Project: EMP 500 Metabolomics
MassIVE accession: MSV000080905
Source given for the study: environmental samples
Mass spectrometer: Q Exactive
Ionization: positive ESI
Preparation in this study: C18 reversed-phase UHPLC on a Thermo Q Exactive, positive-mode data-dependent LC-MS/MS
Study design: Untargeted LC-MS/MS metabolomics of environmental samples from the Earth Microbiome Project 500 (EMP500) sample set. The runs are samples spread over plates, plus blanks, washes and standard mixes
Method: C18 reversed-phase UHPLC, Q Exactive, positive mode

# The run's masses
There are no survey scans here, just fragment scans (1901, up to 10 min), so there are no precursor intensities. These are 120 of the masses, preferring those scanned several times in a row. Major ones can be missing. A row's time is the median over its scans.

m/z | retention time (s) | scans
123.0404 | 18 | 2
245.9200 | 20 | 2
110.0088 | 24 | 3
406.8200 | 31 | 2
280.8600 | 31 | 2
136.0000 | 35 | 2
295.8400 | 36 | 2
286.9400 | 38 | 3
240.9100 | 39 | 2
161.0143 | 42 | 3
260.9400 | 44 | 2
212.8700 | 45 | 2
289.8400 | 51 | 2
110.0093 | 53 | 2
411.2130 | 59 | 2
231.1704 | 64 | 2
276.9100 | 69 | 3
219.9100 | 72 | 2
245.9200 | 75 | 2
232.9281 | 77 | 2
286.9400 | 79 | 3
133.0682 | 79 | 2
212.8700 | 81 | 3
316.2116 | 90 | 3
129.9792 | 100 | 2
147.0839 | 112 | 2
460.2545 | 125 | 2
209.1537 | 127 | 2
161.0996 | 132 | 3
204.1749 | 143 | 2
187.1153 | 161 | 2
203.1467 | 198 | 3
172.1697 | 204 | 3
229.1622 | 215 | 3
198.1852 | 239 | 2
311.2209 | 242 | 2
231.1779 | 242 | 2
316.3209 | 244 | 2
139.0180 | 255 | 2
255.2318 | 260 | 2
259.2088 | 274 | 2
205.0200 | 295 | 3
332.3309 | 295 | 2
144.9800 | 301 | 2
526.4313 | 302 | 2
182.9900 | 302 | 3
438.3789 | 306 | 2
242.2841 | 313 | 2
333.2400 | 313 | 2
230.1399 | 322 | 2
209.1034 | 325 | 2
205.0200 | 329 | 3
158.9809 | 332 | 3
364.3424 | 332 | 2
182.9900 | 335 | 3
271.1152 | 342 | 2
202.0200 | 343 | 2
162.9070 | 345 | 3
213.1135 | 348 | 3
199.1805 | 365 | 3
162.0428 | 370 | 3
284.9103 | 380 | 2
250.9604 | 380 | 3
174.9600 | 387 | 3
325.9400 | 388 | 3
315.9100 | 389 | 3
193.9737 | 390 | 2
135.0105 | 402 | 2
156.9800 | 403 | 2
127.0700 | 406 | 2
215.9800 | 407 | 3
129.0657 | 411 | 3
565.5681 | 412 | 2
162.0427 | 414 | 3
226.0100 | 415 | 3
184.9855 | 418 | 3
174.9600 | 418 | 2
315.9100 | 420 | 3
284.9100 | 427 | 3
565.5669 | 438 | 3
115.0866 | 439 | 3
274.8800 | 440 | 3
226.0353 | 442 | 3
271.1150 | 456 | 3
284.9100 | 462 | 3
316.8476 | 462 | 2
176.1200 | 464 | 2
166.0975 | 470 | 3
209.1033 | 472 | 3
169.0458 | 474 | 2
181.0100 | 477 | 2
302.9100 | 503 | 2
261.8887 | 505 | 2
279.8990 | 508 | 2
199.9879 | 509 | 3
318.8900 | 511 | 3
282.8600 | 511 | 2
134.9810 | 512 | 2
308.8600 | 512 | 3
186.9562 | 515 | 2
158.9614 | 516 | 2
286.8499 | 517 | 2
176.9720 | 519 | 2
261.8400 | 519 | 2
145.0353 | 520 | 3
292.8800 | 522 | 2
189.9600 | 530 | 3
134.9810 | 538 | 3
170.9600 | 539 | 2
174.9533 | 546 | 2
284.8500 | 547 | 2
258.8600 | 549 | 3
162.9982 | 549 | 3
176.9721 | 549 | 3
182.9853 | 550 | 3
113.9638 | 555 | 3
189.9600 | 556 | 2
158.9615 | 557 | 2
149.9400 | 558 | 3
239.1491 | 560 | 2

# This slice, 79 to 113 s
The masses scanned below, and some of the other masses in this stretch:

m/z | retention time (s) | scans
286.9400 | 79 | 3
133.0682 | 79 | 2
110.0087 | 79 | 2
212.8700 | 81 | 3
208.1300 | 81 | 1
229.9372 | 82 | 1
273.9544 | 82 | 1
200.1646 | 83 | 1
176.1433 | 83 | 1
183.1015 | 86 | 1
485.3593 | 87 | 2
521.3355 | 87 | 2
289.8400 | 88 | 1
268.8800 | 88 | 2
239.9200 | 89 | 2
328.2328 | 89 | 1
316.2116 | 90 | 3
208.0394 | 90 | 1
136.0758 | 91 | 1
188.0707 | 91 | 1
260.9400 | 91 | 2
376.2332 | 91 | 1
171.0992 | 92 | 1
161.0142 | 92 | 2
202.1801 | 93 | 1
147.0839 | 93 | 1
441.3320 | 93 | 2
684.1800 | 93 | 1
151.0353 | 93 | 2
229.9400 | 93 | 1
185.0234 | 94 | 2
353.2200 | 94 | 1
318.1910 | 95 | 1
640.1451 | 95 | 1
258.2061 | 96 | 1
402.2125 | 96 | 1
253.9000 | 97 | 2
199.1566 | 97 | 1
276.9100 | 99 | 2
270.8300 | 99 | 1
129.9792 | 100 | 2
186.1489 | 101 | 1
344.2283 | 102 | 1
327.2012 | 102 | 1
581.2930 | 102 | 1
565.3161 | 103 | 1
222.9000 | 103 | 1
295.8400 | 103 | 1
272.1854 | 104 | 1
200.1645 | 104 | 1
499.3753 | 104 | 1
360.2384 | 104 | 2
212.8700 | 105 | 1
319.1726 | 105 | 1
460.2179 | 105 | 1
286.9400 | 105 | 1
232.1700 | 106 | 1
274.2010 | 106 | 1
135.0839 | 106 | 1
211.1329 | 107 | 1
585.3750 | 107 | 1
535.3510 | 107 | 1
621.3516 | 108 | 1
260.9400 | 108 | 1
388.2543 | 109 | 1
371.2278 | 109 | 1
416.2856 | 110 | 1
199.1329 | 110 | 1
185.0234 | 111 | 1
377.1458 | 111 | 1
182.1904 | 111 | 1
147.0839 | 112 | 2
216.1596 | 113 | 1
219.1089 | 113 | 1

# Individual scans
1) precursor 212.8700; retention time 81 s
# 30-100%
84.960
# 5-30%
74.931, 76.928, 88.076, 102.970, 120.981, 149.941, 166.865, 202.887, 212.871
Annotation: Likely inorganic or metal-containing ion. Confidence 0.80.

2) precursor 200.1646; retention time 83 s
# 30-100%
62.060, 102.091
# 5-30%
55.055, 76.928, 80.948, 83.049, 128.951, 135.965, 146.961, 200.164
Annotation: Composition C11H22NO2+; not identified further. Confidence 1.00.
Assigned peaks:
- 200.164 = C11H22NO2+ (precursor)
- 102.091 = C5H12NO+ loss of C6H10O
- 83.049 = C5H7O+
- 62.060 = C2H8NO+
- 55.055 = C4H7+

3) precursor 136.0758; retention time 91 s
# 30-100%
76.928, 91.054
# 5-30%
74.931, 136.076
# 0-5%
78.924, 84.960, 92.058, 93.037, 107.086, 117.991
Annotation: Composition C8H10NO+; not identified further. Confidence 0.98. Likely class: Benzene and substituted derivatives.
Assigned peaks:
- 136.076 = C8H10NO+ (precursor)
- 91.054 = C7H7+ loss of CH3NO

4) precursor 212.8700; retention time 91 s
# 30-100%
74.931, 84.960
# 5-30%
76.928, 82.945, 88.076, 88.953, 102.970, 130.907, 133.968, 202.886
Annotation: Likely inorganic or metal-containing ion. Confidence 0.80.

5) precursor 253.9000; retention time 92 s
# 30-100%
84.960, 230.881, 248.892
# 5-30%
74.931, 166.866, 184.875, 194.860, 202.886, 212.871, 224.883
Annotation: Likely inorganic or metal-containing ion. Confidence 0.80.

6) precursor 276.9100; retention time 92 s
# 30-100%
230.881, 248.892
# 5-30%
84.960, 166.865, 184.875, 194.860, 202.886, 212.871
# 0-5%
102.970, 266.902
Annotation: Likely inorganic or metal-containing ion. Confidence 0.80.

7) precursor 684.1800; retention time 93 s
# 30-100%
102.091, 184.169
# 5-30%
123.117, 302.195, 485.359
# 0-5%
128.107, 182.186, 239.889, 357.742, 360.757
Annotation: Candidate ion formulas, none certain: C29H34NO18+ 0.34. Low-mass fragments fit 123.117 C9H15+.

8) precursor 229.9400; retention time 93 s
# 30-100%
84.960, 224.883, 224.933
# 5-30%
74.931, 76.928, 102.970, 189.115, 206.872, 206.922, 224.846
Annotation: Likely inorganic or metal-containing ion. Confidence 0.80.

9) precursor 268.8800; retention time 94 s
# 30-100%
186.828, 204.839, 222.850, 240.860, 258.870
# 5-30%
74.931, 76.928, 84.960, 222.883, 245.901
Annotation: Likely inorganic or metal-containing ion. Confidence 0.80.

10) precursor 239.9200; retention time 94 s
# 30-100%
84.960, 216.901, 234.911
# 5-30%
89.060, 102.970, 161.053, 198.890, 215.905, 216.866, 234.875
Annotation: Likely inorganic or metal-containing ion. Confidence 0.80.

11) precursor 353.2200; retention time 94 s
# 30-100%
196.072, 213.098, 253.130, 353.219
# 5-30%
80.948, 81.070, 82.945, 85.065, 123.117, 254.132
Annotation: Low-mass fragments fit 123.117 C9H15+, 81.070 C6H9+.

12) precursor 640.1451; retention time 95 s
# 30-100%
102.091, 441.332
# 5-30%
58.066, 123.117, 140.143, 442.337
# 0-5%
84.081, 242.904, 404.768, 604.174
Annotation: Low-mass fragments fit 140.143 C9H18N+, 123.117 C9H15+, 58.066 C3H8N+.

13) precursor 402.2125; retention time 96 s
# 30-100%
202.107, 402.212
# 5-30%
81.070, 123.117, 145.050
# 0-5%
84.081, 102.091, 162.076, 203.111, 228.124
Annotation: C19H32NO8+; most likely C19H31NO8 as [M+H]+. No structure assigned. Confidence 0.98. Likely class: Carboxylic acids and derivatives.
Assigned peaks:
- 402.212 = C19H32NO8+ (precursor)
- 228.124 = C11H18NO4+
- 202.107 = C9H16NO4+
- 162.076 = C6H12NO4+
- 145.050 = C6H9O4+
- 123.117 = C9H15+
- 84.081 = C5H10N+
- 81.070 = C6H9+
Structure candidates for C19H31NO8 [M+H]+, most likely first:
- CC1(C)CC(OC(=O)CCC(=O)O)CC(C)(C)N1CCOC(=O)CCC(=O)O (in silico), p=22%
- other, p=78%

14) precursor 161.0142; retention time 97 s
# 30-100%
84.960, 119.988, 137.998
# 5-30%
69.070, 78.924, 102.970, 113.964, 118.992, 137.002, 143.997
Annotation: No confident match or formula.

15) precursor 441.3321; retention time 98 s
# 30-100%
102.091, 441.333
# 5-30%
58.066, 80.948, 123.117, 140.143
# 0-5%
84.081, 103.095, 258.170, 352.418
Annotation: C24H45N2O5+; most likely C24H44N2O5 as [M+H]+. No structure assigned. Confidence 0.87.
Assigned peaks:
- 441.333 = C24H45N2O5+ (precursor)
- 258.170 = C13H24NO4+
- 140.143 = C9H18N+
- 123.117 = C9H15+
- 102.091 = C5H12NO+
- 84.081 = C5H10N+
- 58.066 = C3H8N+
Structure candidates for C24H44N2O5 [M+H]+, most likely first:
- CC1(C)CC(OC(=O)CCC(=O)OC2CC(C)(C)N(CCO)C(C)(C)C2)CC(C)(C)N1 (in silico), p=16%
- other, p=84%

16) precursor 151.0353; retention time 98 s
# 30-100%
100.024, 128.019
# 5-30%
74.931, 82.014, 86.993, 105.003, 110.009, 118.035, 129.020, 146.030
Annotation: Reads as magnesium adduct ion (MgC5H7N2O2+). Confidence 0.79.

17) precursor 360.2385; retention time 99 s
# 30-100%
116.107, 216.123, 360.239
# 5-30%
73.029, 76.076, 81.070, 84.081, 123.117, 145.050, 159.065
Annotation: C18H34NO6+; most likely C18H33NO6 as [M+H]+. No structure assigned. Confidence 0.95.
Assigned peaks:
- 360.239 = C18H34NO6+ (precursor)
- 216.123 = C10H18NO4+
- 159.065 = C7H11O4+
- 145.050 = C6H9O4+
- 123.117 = C9H15+
- 116.107 = C6H14NO+
- 84.081 = C5H10N+
- 81.070 = C6H9+
- 76.076 = C3H10NO+
- 73.029 = C3H5O2+

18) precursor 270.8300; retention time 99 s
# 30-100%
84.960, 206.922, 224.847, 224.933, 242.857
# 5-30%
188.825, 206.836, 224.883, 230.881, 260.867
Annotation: Likely inorganic or metal-containing ion. Confidence 0.80.

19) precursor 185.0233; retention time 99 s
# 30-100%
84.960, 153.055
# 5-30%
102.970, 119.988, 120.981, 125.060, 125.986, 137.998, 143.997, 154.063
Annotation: Reads as calcium adduct ion (CaC5H9N2O3+). Confidence 0.71.

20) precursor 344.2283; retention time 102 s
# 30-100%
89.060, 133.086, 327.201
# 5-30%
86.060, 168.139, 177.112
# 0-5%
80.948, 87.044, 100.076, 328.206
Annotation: Best structure, with high confidence: heptaethylene glycol, OCCOCCOCCOCCOCCOCCOCCO (C14H30O8, [M+NH4]+). Confidence 0.95.
Assigned peaks:
- 327.201 = C14H31O8+ loss of NH3
- 177.112 = C8H17O4+ (*CCOCCOCCOCCO)
- 168.139 = C10H18NO+
- 133.086 = C6H13O3+ (*CCOCCOCCO)
- 89.060 = C4H9O2+ (*CCOCCO)
Structure candidates for C14H30O8 [M+NH4]+, most likely first:
- heptaethylene glycol, OCCOCCOCCOCCOCCOCCOCCO, p=95%
- other, p=5%

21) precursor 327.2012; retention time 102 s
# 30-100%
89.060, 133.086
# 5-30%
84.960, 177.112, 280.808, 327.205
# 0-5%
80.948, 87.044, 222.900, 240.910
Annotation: Comes out with scan 20, and the two masses fit one molecule, C14H30O8, as [M+NH4]+ there and [M+H]+ here. [M+H]+ of C14H30O8, probably heptaethylene glycol, OCCOCCOCCOCCOCCOCCOCCO. Confidence 0.72. Likely class: Organooxygen compounds.
Assigned peaks:
- 327.205 = C14H31O8+ (precursor)
- 177.112 = C8H17O4+ (*CCOCCOCCOCCO)
- 133.086 = C6H13O3+ (*CCOCCOCCO)
- 89.060 = C4H9O2+ (*CCOCCO)
Structure candidates for C14H30O8 [M+H]+, most likely first:
- heptaethylene glycol, OCCOCCOCCOCCOCCOCCOCCO, p=72%
- other, p=28%

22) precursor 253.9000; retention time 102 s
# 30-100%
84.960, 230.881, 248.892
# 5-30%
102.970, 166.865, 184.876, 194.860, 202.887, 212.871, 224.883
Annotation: Likely inorganic or metal-containing ion. Confidence 0.80.

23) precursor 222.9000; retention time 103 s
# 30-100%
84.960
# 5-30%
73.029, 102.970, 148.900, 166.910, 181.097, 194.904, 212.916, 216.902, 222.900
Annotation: Likely inorganic or metal-containing ion. Confidence 0.80.

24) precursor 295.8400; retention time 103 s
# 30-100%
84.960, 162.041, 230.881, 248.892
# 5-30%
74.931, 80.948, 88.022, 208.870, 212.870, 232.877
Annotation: Likely inorganic or metal-containing ion. Confidence 0.65.

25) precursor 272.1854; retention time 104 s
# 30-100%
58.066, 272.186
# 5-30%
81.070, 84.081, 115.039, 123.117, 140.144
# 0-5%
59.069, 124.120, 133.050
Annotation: C14H26NO4+; most likely C14H25NO4 as [M+H]+. No structure assigned. Confidence 0.98.
Assigned peaks:
- 272.186 = C14H26NO4+ (precursor)
- 140.144 = C9H18N+
- 123.117 = C9H15+
- 115.039 = C5H7O3+
- 84.081 = C5H10N+
- 81.070 = C6H9+
- 58.066 = C3H8N+
Structure candidates for C14H25NO4 [M+H]+, most likely first:
- COC(=O)CCC(=O)OC1CC(C)(C)NC(C)(C)C1, p=25%
- CC1(C)CC(OC(=O)CCCC(=O)O)CC(C)(C)N1, p=23%
- CC(CC(=O)OC1CC(C)(C)NC(C)(C)C1)C(=O)O, p=4%
- other, p=48%

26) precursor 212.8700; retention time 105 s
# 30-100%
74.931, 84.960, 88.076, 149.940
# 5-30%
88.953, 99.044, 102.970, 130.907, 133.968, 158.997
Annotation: Likely inorganic or metal-containing ion. Confidence 0.80.

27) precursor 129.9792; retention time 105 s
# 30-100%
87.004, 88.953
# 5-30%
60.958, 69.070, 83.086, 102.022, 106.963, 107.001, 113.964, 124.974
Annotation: Unknown.

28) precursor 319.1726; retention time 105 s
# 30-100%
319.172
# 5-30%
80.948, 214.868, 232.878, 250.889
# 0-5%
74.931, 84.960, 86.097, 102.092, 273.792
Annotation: Composition C13H28NaO7+; not identified further. This ion alone may not settle the call.

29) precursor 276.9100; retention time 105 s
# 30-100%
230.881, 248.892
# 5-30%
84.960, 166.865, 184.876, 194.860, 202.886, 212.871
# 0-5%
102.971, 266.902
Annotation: Likely inorganic or metal-containing ion. Confidence 0.80.

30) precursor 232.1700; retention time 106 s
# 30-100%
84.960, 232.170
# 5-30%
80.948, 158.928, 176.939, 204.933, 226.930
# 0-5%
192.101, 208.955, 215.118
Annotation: Composition C15H22NO+; not identified further. A better scan would help confirm this.

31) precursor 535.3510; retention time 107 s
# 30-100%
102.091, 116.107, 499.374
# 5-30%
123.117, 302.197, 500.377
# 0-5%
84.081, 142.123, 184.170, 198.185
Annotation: Neutral losses: HCl to 499.374. Low-mass fragments fit 123.117 C9H15+.

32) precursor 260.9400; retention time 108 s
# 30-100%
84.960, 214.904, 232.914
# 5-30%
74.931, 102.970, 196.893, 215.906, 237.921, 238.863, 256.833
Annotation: Likely inorganic or metal-containing ion. Confidence 0.80.

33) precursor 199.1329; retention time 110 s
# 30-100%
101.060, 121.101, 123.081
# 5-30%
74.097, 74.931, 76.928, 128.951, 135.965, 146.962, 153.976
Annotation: C11H19O3+; most likely C11H18O3 as [M+H]+. No structure assigned. Confidence 0.97.
Assigned peaks:
- 123.081 = C8H11O+ loss of C3H8O2
- 121.101 = C9H13+ loss of C2H6O3
- 101.060 = C5H9O2+ loss of C6H10O

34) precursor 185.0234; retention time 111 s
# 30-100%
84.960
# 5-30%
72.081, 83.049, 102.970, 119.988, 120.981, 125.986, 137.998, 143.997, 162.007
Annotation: Reads as calcium adduct ion (CaC5H9N2O3+). A better scan would help confirm this. Confidence 0.91.

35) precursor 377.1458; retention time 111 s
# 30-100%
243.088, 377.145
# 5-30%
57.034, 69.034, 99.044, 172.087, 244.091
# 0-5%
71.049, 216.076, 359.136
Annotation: [M+H]+, C17H20N4O6, Cc1cc2nc3c(O)nc(=O)nc-3n(CC(O)C(O)C(O)CO)c2cc1C, Riboflavin [level 2]. Class: Pteridines and derivatives.
Assigned peaks:
- 377.145 = C17H21N4O6+ (precursor)
- 359.136 = C17H19N4O5+ loss of H2O
- 216.076 = C11H10N3O2+
- 172.087 = C10H10N3+
- 99.044 = C5H7O2+
- 71.049 = C4H7O+
- 69.034 = C4H5O+
- 57.034 = C3H5O+

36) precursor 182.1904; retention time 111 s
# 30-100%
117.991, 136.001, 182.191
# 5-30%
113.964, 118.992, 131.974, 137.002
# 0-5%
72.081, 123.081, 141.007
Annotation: Best ion formula, uncertain: C12H24N+. This ion alone may not settle the call.

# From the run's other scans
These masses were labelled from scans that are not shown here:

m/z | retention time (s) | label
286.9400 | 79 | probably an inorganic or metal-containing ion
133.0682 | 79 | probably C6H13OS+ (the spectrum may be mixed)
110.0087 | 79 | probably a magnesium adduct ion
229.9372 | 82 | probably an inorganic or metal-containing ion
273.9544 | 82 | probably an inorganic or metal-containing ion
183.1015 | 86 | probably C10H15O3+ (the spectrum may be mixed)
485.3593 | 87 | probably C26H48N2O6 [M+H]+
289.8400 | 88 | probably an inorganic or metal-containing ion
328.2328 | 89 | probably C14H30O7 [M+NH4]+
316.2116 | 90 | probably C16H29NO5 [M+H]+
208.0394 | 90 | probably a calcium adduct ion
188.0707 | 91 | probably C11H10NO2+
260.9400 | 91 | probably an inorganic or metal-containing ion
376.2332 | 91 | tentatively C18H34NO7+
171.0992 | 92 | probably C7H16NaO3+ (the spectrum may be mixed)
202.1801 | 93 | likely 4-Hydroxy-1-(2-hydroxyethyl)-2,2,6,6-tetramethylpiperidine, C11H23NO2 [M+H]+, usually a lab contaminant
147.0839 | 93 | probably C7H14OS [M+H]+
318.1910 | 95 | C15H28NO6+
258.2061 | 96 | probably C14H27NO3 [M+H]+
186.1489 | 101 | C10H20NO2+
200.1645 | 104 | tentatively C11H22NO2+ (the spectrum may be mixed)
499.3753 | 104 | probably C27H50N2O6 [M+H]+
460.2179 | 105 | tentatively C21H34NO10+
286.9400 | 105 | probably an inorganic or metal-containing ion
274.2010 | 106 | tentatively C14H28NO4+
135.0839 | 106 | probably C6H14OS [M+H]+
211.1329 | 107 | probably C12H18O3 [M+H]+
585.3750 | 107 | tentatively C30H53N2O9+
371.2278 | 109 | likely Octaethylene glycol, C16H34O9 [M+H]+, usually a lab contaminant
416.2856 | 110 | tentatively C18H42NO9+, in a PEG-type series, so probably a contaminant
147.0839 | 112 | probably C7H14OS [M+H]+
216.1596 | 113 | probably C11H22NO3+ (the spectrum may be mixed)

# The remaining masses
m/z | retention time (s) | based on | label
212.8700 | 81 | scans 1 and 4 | probably an inorganic or metal-containing ion
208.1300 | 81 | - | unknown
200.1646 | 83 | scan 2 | C11H22NO2+
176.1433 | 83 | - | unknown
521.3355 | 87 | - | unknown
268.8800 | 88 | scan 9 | probably an inorganic or metal-containing ion
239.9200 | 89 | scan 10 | probably an inorganic or metal-containing ion
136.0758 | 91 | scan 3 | C8H10NO+
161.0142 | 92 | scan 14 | unknown
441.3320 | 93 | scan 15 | probably C24H44N2O5 [M+H]+
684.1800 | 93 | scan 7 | unknown
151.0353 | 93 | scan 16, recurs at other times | probably a magnesium adduct ion (perhaps background, or a peak's tail)
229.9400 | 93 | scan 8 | probably an inorganic or metal-containing ion
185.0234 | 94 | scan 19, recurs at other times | probably a calcium adduct ion (perhaps background, or a peak's tail)
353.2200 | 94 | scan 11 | unknown
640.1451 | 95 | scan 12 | unknown
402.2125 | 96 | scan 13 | probably C19H31NO8 [M+H]+
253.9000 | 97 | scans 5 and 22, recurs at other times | probably an inorganic or metal-containing ion (perhaps background, or a peak's tail)
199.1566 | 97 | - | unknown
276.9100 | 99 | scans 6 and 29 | probably an inorganic or metal-containing ion
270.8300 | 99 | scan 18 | probably an inorganic or metal-containing ion
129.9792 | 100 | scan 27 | unknown
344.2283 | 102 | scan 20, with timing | probably [M+NH4]+ of the molecule that gives 327.2012 (likely heptaethylene glycol), usually a lab contaminant
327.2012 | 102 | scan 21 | likely heptaethylene glycol, C14H30O8 [M+H]+, usually a lab contaminant
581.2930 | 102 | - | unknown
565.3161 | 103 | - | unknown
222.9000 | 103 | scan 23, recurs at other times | probably an inorganic or metal-containing ion (perhaps background, or a peak's tail)
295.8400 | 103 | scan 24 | probably an inorganic or metal-containing ion
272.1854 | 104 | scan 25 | probably C14H25NO4 [M+H]+
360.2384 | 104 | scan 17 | probably C18H33NO6 [M+H]+
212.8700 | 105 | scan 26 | probably an inorganic or metal-containing ion
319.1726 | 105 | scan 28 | probably C13H28NaO7+
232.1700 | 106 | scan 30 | probably C15H22NO+
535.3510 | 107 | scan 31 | unknown
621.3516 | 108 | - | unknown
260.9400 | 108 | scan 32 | probably an inorganic or metal-containing ion
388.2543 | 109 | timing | probably [M+NH4]+ of the molecule that gives 371.2278 (likely Octaethylene glycol), usually a lab contaminant
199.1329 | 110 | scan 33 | probably C11H18O3 [M+H]+
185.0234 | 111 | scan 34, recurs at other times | probably a calcium adduct ion (perhaps background, or a peak's tail)
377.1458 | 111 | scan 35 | putatively Riboflavin, C17H20N4O6 [M+H]+
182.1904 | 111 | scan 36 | tentatively C12H24N+
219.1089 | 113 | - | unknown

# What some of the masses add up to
- At 102 s, 2 masses probably come from one molecule, likely heptaethylene glycol (C14H30O8), usually a lab contaminant: 327.2012 [M+H]+ and 344.2283 [M+NH4]+.
- At 109 s, 2 masses probably come from one molecule, likely Octaethylene glycol (C16H34O9), usually a lab contaminant: 371.2278 [M+H]+ and 388.2543 [M+NH4]+.